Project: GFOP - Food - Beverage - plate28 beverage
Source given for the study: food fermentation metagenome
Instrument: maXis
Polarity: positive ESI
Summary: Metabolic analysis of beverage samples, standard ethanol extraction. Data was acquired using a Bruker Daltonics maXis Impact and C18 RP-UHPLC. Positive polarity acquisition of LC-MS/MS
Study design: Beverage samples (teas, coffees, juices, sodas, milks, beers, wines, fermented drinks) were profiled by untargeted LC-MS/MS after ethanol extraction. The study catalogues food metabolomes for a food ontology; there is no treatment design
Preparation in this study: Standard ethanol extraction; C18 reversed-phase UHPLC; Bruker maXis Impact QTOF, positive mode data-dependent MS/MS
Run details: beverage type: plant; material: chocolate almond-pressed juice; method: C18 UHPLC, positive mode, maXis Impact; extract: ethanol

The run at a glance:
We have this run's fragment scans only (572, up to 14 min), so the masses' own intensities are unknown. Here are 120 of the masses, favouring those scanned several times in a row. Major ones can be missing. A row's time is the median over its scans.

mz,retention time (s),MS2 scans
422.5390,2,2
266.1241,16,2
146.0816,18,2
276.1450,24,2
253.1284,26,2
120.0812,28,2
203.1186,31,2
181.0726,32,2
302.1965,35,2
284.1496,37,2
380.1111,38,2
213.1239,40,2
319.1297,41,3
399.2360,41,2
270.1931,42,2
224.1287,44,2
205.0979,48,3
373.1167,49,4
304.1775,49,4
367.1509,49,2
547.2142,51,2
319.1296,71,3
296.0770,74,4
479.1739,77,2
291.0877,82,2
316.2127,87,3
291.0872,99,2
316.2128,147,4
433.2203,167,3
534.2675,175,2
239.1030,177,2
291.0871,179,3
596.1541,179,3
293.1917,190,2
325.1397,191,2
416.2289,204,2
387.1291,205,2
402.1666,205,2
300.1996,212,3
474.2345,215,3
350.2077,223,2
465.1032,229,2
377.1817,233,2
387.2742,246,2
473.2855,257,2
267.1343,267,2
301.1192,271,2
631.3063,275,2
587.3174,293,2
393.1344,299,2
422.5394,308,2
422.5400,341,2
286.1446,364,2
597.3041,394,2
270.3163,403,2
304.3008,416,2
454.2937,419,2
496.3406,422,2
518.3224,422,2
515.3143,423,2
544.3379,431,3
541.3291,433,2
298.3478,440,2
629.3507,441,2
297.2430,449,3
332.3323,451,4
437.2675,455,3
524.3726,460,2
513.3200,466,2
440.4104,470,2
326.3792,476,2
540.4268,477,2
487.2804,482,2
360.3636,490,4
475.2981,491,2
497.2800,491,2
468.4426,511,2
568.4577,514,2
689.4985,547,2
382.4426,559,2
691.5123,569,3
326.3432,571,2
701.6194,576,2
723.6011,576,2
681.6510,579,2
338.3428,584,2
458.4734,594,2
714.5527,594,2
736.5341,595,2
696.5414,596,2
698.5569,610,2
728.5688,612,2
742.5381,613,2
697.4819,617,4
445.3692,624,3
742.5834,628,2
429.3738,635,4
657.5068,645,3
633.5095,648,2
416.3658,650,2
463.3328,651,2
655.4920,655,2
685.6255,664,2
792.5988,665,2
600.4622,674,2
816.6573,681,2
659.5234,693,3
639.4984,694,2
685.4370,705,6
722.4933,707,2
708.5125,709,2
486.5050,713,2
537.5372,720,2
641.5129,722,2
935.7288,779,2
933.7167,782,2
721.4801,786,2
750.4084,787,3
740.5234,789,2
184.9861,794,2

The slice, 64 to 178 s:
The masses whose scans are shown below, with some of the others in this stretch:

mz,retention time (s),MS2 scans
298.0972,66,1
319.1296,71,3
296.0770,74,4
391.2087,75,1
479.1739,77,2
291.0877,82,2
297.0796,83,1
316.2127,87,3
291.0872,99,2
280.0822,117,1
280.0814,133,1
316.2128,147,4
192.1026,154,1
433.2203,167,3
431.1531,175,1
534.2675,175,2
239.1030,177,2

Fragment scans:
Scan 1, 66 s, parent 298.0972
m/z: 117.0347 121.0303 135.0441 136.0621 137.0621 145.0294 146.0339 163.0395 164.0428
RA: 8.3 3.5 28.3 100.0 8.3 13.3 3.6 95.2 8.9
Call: C11H15N5O3S, seen as [M+H]+; assigned to 5'-methylthioadenosine, CSCC1OC(n2cnc3c(N)ncnc32)C(O)C1O. (p = 0.96).
Ranked candidates for C11H15N5O3S [M+H]+:
- 5'-methylthioadenosine, CSCC1OC(n2cnc3c(N)ncnc32)C(O)C1O (0.96)
- something else (0.04)
Peaks:
- 136.0621 = C5H6N5+ protonated adenine
- 135.0441 = C8H7O2+
- 117.0347 = C8H5O+

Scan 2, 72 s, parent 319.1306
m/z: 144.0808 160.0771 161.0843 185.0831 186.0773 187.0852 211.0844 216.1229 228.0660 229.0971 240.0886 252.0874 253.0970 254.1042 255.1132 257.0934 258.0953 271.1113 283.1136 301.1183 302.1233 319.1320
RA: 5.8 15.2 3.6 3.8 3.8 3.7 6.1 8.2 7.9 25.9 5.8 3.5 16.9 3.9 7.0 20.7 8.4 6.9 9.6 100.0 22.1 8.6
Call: Ion C16H19N2O5+, likely [M+H]+ of C16H18N2O5; structure open. (p = 0.83).
Peaks:
- 319.1320 = C16H19N2O5+ precursor
- 301.1183 = C16H17N2O4+
- 257.0934 = C14H13N2O3+
- 255.1132 = C15H15N2O2+
- 253.0970 = C15H13N2O2+
- 240.0886 = C11H14NO5+
- 229.0971 = C13H13N2O2+
- 228.0660 = C13H10NO3+
- 160.0771 = C10H10NO+
- 144.0808 = C10H10N+

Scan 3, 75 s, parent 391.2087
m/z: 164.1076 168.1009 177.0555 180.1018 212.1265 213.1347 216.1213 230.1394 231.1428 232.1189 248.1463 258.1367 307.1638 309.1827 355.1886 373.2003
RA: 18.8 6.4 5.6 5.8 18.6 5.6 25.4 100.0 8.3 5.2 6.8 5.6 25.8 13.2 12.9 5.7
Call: Ion C17H31N2O8+, likely [M+H]+ of C17H30N2O8; structure open. (p = 0.93).
Ranked candidates for C17H30N2O8 [M+H]+:
- CC(C)CC(NCC(=O)C(O)C(O)C(O)CO)C(=O)N1CCCC1C(=O)O (in silico) (0.12)
- CCC(C)C(NCC(=O)C(O)C(O)C(O)CO)C(=O)N1CCCC1C(=O)O (in silico) (0.04)
- something else (0.84)
Peaks:
- 355.1886 = C17H27N2O6+
- 309.1827 = C16H25N2O4+
- 232.1189 = C10H18NO5+
- 230.1394 = C11H20NO4+
- 180.1018 = C10H14NO2+
- 177.0555 = C10H9O3+
- 164.1076 = C10H14NO+

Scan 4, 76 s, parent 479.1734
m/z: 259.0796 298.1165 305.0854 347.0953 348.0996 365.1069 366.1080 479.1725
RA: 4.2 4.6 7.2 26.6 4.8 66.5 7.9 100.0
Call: Ion C18H32NaO13+, likely [M+Na]+ of C18H32O13; structure open. (p = 0.96).
Ranked candidates for C18H32O13 [M+Na]+:
- CC(C)CC(OC1OC(COC2OC(CO)C(O)C(O)C2O)C(O)C(O)C1O)C(=O)O (in silico) (0.09)
- CC1OC(OC2C(O)C(CO)OC(O)C2OC2OC(CO)C(O)C(O)C2O)CCC1O (0.04)
- something else (0.87)
Peaks:
- 479.1725 = C18H32NaO13+ precursor
- 365.1069 = C12H22NaO11+
- 347.0953 = C12H20NaO10+
- 305.0854 = C10H18NaO9+
- 259.0796 = C9H16NaO7+

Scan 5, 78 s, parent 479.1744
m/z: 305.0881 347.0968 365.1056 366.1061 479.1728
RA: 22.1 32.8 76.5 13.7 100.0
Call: Ion C18H32NaO13+, likely [M+Na]+ of C18H32O13; structure open. (p = 0.97).
Ranked candidates for C18H32O13 [M+Na]+:
- CC(C)CC(OC1OC(COC2OC(CO)C(O)C(O)C2O)C(O)C(O)C1O)C(=O)O (in silico) (0.09)
- CC1OC(OC2C(O)C(CO)OC(O)C2OC2OC(CO)C(O)C(O)C2O)CCC1O (0.04)
- something else (0.87)
Peaks:
- 479.1728 = C18H32NaO13+ precursor
- 365.1056 = C12H22NaO11+
- 347.0968 = C12H20NaO10+
- 305.0881 = C12H17O9+

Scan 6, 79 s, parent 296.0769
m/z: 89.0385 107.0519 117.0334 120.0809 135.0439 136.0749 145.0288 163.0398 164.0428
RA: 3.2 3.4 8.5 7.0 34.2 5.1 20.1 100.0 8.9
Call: The ion is C13H14NO7+. (p = 1.00). Likely class: Carboxylic acids and derivatives.
Peaks:
- 163.0398 = C9H7O3+
- 145.0288 = C9H5O2+
- 135.0439 = C8H7O2+
- 120.0809 = C8H10N+
- 117.0334 = C8H5O+

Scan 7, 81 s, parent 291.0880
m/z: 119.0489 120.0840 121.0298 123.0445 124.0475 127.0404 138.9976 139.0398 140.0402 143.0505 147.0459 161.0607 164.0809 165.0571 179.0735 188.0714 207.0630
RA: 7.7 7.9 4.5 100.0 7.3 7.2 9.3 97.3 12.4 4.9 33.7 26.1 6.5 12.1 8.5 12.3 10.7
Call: [M+H]+ of epicatechin (C15H14O6); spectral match. Oc1cc(O)c2c(c1)OC(c1ccc(O)c(O)c1)C(O)C2 Could also be 3`,4,4`,5,7-Pentahydroxyflavan (Oc1cc(O)c2c(c1)OC(c1ccc(O)c(O)c1)CC2O).
Peaks:
- 161.0607 = C10H9O2+
- 143.0505 = C10H7O+
- 139.0398 = C7H7O3+
- 127.0404 = C6H7O3+
- 123.0445 = C7H7O2+
- 119.0489 = C8H7O+

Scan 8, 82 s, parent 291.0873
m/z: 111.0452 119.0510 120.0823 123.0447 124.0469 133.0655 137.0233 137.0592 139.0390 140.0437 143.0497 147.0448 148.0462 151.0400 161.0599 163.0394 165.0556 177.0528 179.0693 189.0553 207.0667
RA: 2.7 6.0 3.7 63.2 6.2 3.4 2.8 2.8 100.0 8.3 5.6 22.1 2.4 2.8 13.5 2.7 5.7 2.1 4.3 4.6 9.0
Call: [M+H]+, C15H14O6, Oc1cc(O)c2c(c1)OC(c1ccc(O)c(O)c1)C(O)C2, epicatechin [level 2] Alternative with the same formula: 3`,4,4`,5,7-Pentahydroxyflavan (Oc1cc(O)c2c(c1)OC(c1ccc(O)c(O)c1)CC2O).
Peaks:
- 207.0667 = C11H11O4+
- 189.0553 = C11H9O3+
- 165.0556 = C9H9O3+
- 163.0394 = C9H7O3+
- 161.0599 = C10H9O2+
- 151.0400 = C8H7O3+
- 147.0448 = C9H7O2+
- 143.0497 = C10H7O+
- 139.0390 = C7H7O3+
- 137.0233 = C7H5O3+
- 133.0655 = C9H9O+
- 123.0447 = C7H7O2+
- 111.0452 = C6H7O2+

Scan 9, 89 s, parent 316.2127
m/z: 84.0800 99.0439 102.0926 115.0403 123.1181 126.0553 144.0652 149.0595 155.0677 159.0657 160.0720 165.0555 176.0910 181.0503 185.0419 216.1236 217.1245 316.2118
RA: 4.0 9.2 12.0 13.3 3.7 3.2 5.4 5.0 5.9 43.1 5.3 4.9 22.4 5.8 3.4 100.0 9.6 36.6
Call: [M+H]+ of C16H29NO5; best candidate, uncertain: COC(=O)CCC(=O)OCCN1C(C)(C)CC(O)CC1(C)C. (p = 0.64).
Ranked candidates for C16H29NO5 [M+H]+:
- COC(=O)CCC(=O)OCCN1C(C)(C)CC(O)CC1(C)C (0.64)
- C=C(CC(=O)OC)OOCCN1C(C)(C)CC(O)CC1(C)C (0.06)
- COC(=O)CCC(=O)OCCN1C(C)(C)CCC(O)C1(C)C (0.03)
- something else (0.27)
Peaks:
- 316.2118 = C16H30NO5+ precursor
- 216.1236 = C10H18NO4+
- 165.0555 = C9H9O3+
- 159.0657 = C7H11O4+
- 149.0595 = C9H9O2+
- 144.0652 = C6H10NO3+
- 115.0403 = C5H7O3+
- 102.0926 = C5H12NO+
- 99.0439 = C5H7O2+
- 84.0800 = C5H10N+

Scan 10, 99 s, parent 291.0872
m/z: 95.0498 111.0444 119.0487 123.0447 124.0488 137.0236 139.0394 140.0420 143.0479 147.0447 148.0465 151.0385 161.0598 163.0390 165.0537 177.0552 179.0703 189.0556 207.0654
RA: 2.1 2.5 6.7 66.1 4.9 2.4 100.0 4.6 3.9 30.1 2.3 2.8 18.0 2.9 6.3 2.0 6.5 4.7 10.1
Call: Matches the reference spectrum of epicatechin. Formula C15H14O6, ion [M+H]+, structure Oc1cc(O)c2c(c1)OC(c1ccc(O)c(O)c1)C(O)C2. Ambiguous: 3`,4,4`,5,7-Pentahydroxyflavan (Oc1cc(O)c2c(c1)OC(c1ccc(O)c(O)c1)CC2O) fits too.
Peaks:
- 207.0654 = C11H11O4+
- 189.0556 = C11H9O3+
- 179.0703 = C10H11O3+
- 177.0552 = C10H9O3+
- 163.0390 = C9H7O3+
- 161.0598 = C10H9O2+
- 151.0385 = C8H7O3+
- 147.0447 = C9H7O2+
- 139.0394 = C7H7O3+
- 137.0236 = C7H5O3+
- 123.0447 = C7H7O2+
- 119.0487 = C8H7O+
- 111.0444 = C6H7O2+

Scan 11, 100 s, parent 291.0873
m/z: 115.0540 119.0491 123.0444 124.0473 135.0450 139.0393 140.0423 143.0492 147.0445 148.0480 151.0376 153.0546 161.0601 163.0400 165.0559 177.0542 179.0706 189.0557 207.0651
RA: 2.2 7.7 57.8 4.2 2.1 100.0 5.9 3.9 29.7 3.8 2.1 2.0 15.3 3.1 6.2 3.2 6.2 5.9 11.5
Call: C15H14O6, seen as [M+H]+. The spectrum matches epicatechin, Oc1cc(O)c2c(c1)OC(c1ccc(O)c(O)c1)C(O)C2 (MSI level 2). The isomer 3`,4,4`,5,7-Pentahydroxyflavan (Oc1cc(O)c2c(c1)OC(c1ccc(O)c(O)c1)CC2O) fits about as well.
Peaks:
- 207.0651 = C11H11O4+
- 189.0557 = C11H9O3+
- 179.0706 = C10H11O3+
- 177.0542 = C10H9O3+
- 165.0559 = C9H9O3+
- 163.0400 = C9H7O3+
- 161.0601 = C10H9O2+
- 153.0546 = C8H9O3+
- 147.0445 = C9H7O2+
- 143.0492 = C10H7O+
- 139.0393 = C7H7O3+
- 135.0450 = C8H7O2+
- 123.0444 = C7H7O2+
- 119.0491 = C8H7O+
- 115.0540 = C9H7+

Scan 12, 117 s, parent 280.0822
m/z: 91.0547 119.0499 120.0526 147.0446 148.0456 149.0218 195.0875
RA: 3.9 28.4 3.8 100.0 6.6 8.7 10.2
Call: The ion is C13H14NO6+. (p = 0.99).
Peaks:
- 147.0446 = C9H7O2+
- 119.0499 = C8H7O+

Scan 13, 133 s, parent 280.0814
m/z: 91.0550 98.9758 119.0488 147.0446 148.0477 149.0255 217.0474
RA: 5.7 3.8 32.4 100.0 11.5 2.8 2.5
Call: The ion is C13H14NO6+. (p = 0.99).
Peaks:
- 147.0446 = C9H7O2+
- 119.0488 = C8H7O+
- 91.0550 = C7H7+

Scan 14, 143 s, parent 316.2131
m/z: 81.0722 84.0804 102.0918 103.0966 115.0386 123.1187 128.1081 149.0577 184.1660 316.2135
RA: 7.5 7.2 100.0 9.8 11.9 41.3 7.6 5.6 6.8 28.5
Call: Ion C16H30NO5+, likely [M+H]+ of C16H29NO5; structure open. (p = 0.91). Likely class: Fatty Acyls.
Ranked candidates for C16H29NO5 [M+H]+:
- COC(=O)CCC(=O)OCCN1C(C)(C)CC(O)CC1(C)C (0.11)
- CC1(C)CC(OC(=O)CCCC(=O)O)CC(C)(C)N1CCO (in silico) (0.03)
- COC(=O)CCC(=O)OC1CC(C)(C)N(CCO)C(C)(C)C1 (in silico) (0.03)
- something else (0.83)
Peaks:
- 316.2135 = C16H30NO5+ precursor
- 128.1081 = C7H14NO+
- 115.0386 = C5H7O3+
- 102.0918 = C5H12NO+
- 84.0804 = C5H10N+

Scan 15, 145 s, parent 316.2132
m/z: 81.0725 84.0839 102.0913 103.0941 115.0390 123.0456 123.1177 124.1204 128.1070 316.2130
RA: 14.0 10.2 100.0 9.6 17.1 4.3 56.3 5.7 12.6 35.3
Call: Ion C16H30NO5+, likely [M+H]+ of C16H29NO5; structure open. (p = 0.91). Likely class: Fatty Acyls.
Ranked candidates for C16H29NO5 [M+H]+:
- COC(=O)CCC(=O)OCCN1C(C)(C)CC(O)CC1(C)C (0.11)
- CC1(C)CC(OC(=O)CCCC(=O)O)CC(C)(C)N1CCO (in silico) (0.03)
- COC(=O)CCC(=O)OC1CC(C)(C)N(CCO)C(C)(C)C1 (in silico) (0.03)
- something else (0.83)
Peaks:
- 316.2130 = C16H30NO5+ precursor
- 128.1070 = C7H14NO+
- 123.1177 = C9H15+
- 115.0390 = C5H7O3+
- 102.0913 = C5H12NO+

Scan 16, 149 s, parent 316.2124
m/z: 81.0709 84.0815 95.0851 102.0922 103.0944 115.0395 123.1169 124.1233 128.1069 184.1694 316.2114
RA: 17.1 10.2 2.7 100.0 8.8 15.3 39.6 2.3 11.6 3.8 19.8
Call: Ion C16H30NO5+, likely [M+H]+ of C16H29NO5; structure open. (p = 0.91).
Ranked candidates for C16H29NO5 [M+H]+:
- COC(=O)CCC(=O)OCCN1C(C)(C)CC(O)CC1(C)C (0.11)
- CC1(C)CC(OC(=O)CCCC(=O)O)CC(C)(C)N1CCO (in silico) (0.03)
- COC(=O)CCC(=O)OC1CC(C)(C)N(CCO)C(C)(C)C1 (in silico) (0.03)
- something else (0.83)
Peaks:
- 316.2114 = C16H30NO5+ precursor
- 128.1069 = C7H14NO+
- 123.1169 = C9H15+
- 115.0395 = C5H7O3+
- 102.0922 = C5H12NO+
- 84.0815 = C5H10N+
- 81.0709 = C6H9+

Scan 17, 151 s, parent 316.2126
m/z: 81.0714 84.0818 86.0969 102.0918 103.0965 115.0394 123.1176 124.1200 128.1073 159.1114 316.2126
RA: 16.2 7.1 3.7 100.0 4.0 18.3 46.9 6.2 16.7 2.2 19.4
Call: Ion C16H30NO5+, likely [M+H]+ of C16H29NO5; structure open. (p = 0.91).
Ranked candidates for C16H29NO5 [M+H]+:
- COC(=O)CCC(=O)OCCN1C(C)(C)CC(O)CC1(C)C (0.11)
- CC1(C)CC(OC(=O)CCCC(=O)O)CC(C)(C)N1CCO (in silico) (0.03)
- COC(=O)CCC(=O)OC1CC(C)(C)N(CCO)C(C)(C)C1 (in silico) (0.03)
- something else (0.83)
Peaks:
- 316.2126 = C16H30NO5+ precursor
- 128.1073 = C7H14NO+
- 123.1176 = C9H15+
- 115.0394 = C5H7O3+
- 102.0918 = C5H12NO+
- 84.0818 = C5H10N+

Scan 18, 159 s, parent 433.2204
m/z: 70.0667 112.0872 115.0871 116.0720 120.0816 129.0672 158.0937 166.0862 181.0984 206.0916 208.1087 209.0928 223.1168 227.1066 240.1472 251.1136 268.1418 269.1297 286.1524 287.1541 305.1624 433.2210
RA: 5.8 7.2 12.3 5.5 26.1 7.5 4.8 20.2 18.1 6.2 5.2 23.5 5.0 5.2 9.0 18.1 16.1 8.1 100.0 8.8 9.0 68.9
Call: Ion C20H29N6O5+, likely [M+H]+ of C20H28N6O5; structure open. (p = 0.98).
Ranked candidates:
- N=C(N)NCCCC(NC(=O)C1CCC(=O)N1)C(=O)NC(Cc1ccccc1)C(=O)O as [M+H]+ (in silico) (0.14)
- Glu-Arg-Phe, NC(N)=NCCCC(NC(=O)C(N)CCC(=O)O)C(=O)NC(Cc1ccccc1)C(=O)O as [M+H-H2O]+ (0.04)
- something else (0.82)
Peaks:
- 433.2210 = C20H29N6O5+ precursor
- 305.1624 = C15H21N4O3+
- 286.1524 = C11H20N5O4+
- 269.1297 = C16H17N2O2+
- 268.1418 = C11H18N5O3+
- 251.1136 = C11H15N4O3+
- 240.1472 = C10H18N5O2+
- 227.1066 = C15H15O2+
- 209.0928 = C10H13N2O3+
- 208.1087 = C10H14N3O2+
- 181.0984 = C9H13N2O2+
- 166.0862 = C9H12NO2+
- 158.0937 = C6H12N3O2+
- 129.0672 = C5H9N2O2+
- 120.0816 = C8H10N+
- 116.0720 = C5H10NO2+
- 115.0871 = C5H11N2O+
- 112.0872 = C5H10N3+

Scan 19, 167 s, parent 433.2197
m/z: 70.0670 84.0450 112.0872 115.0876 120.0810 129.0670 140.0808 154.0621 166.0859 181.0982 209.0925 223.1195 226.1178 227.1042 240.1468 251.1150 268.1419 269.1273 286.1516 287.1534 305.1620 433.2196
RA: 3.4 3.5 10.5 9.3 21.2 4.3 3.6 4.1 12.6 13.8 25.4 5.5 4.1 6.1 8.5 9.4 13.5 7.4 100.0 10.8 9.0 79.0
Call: Ion C20H29N6O5+, likely [M+H]+ of C20H28N6O5; structure open. (p = 0.97).
Ranked candidates:
- N=C(N)NCCCC(NC(=O)C1CCC(=O)N1)C(=O)NC(Cc1ccccc1)C(=O)O as [M+H]+ (in silico) (0.14)
- Glu-Arg-Phe, NC(N)=NCCCC(NC(=O)C(N)CCC(=O)O)C(=O)NC(Cc1ccccc1)C(=O)O as [M+H-H2O]+ (0.04)
- something else (0.82)
Peaks:
- 433.2196 = C20H29N6O5+ precursor
- 305.1620 = C15H21N4O3+
- 286.1516 = C11H20N5O4+
- 268.1419 = C11H18N5O3+
- 251.1150 = C11H15N4O3+
- 240.1468 = C10H18N5O2+
- 223.1195 = C10H15N4O2+
- 209.0925 = C10H13N2O3+
- 181.0982 = C9H13N2O2+
- 166.0859 = C9H12NO2+
- 154.0621 = C6H8N3O2+
- 129.0670 = C5H9N2O2+
- 120.0810 = C8H10N+
- 115.0876 = C5H11N2O+
- 112.0872 = C5H10N3+

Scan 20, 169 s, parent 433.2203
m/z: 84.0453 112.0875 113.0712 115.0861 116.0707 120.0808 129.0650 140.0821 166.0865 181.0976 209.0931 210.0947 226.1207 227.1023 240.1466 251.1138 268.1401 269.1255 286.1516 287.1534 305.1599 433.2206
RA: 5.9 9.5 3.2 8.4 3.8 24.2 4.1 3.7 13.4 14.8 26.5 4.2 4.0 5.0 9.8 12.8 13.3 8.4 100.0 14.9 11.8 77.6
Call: Ion C20H29N6O5+, likely [M+H]+ of C20H28N6O5; structure open. (p = 0.97).
Ranked candidates:
- N=C(N)NCCCC(NC(=O)C1CCC(=O)N1)C(=O)NC(Cc1ccccc1)C(=O)O as [M+H]+ (in silico) (0.14)
- Glu-Arg-Phe, NC(N)=NCCCC(NC(=O)C(N)CCC(=O)O)C(=O)NC(Cc1ccccc1)C(=O)O as [M+H-H2O]+ (0.04)
- something else (0.82)
Peaks:
- 433.2206 = C20H29N6O5+ precursor
- 286.1516 = C11H20N5O4+
- 269.1255 = C11H17N4O4+
- 268.1401 = C11H18N5O3+
- 251.1138 = C11H15N4O3+
- 240.1466 = C10H18N5O2+
- 209.0931 = C10H13N2O3+
- 181.0976 = C9H13N2O2+
- 166.0865 = C9H12NO2+
- 120.0808 = C8H10N+
- 115.0861 = C5H11N2O+
- 112.0875 = C5H10N3+
- 84.0453 = C4H6NO+

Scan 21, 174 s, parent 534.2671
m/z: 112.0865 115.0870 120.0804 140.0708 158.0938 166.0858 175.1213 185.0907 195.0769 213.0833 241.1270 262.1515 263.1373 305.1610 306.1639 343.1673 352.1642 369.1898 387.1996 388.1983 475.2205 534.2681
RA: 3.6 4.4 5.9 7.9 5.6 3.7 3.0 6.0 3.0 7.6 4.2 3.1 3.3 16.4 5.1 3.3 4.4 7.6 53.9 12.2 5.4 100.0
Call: Ion C24H36N7O7+, likely [M+H]+ of C24H35N7O7; structure open. (p = 0.91).
Ranked candidates for C24H35N7O7 [M+H]+:
- CC(O)C(NC(=O)C1CCC(=O)N1)C(=O)NC(CCCNC(=N)N)C(=O)NC(Cc1ccccc1)C(=O)O (in silico) (0.17)
- something else (0.83)
Peaks:
- 534.2681 = C24H36N7O7+ precursor
- 475.2205 = C23H31N4O7+
- 388.1983 = C19H26N5O4+
- 387.1996 = C15H27N6O6+
- 369.1898 = C15H25N6O5+
- 343.1673 = C19H23N2O4+
- 262.1515 = C9H20N5O4+
- 213.0833 = C4H13N4O6+
- 195.0769 = C9H11N2O3+
- 185.0907 = C6H11N5O2+•
- 158.0938 = C6H12N3O2+
- 140.0708 = C7H10NO2+
- 120.0804 = C8H10N+
- 115.0870 = C5H11N2O+
- 112.0865 = C5H10N3+

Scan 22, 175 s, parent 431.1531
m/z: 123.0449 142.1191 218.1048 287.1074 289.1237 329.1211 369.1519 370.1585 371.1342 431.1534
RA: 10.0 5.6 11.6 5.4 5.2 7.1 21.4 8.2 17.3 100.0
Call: Ion C17H28NaO11+, likely [M+Na]+ of C17H28O11; structure open. (p = 0.93).
Peaks:
- 431.1534 = C17H28NaO11+ precursor
- 369.1519 = C16H26NaO8+
- 329.1211 = C13H22NaO8+
- 123.0449 = C7H7O2+

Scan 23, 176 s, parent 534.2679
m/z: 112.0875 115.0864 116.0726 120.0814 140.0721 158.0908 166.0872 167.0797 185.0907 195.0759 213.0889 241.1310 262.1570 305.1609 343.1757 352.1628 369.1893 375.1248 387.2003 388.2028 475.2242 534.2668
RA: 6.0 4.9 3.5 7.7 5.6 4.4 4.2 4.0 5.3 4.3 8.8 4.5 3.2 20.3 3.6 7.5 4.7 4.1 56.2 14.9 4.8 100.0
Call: Ion C24H36N7O7+, likely [M+H]+ of C24H35N7O7; structure open. (p = 0.91).
Ranked candidates for C24H35N7O7 [M+H]+:
- CC(O)C(NC(=O)C1CCC(=O)N1)C(=O)NC(CCCNC(=N)N)C(=O)NC(Cc1ccccc1)C(=O)O (in silico) (0.17)
- something else (0.83)
Peaks:
- 534.2668 = C24H36N7O7+ precursor
- 387.2003 = C15H27N6O6+
- 369.1893 = C15H25N6O5+
- 352.1628 = C15H22N5O5+
- 343.1757 = C17H27O7+
- 241.1310 = C10H17N4O3+
- 213.0889 = C10H9N6+
- 166.0872 = C9H12NO2+
- 120.0814 = C8H10N+
- 115.0864 = C5H11N2O+
- 112.0875 = C5H10N3+

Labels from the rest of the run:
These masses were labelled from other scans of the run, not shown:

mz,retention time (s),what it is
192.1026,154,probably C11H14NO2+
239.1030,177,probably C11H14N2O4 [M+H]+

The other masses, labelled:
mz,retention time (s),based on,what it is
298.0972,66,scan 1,"5'-methylthioadenosine, C11H15N5O3S [M+H]+"
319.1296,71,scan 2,probably C16H18N2O5 [M+H]+
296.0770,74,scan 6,C13H14NO7+
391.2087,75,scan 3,probably C17H30N2O8 [M+H]+
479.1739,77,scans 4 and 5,probably C18H32O13 [M+Na]+
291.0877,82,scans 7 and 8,"putatively epicatechin or an isomer, C15H14O6 [M+H]+"
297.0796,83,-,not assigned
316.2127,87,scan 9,"tentatively COC(=O)CCC(=O)OCCN1C(C)(C)CC(O)CC1(C)C, C16H29NO5 [M+H]+, usually a lab contaminant"
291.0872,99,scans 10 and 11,"putatively epicatechin or an isomer, C15H14O6 [M+H]+"
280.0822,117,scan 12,C13H14NO6+
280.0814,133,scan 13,C13H14NO6+
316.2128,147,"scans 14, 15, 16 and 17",probably C16H29NO5 [M+H]+
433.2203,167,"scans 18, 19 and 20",probably C20H28N6O5 [M+H]+
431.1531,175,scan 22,probably C17H28O11 [M+Na]+
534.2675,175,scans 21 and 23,probably C24H35N7O7 [M+H]+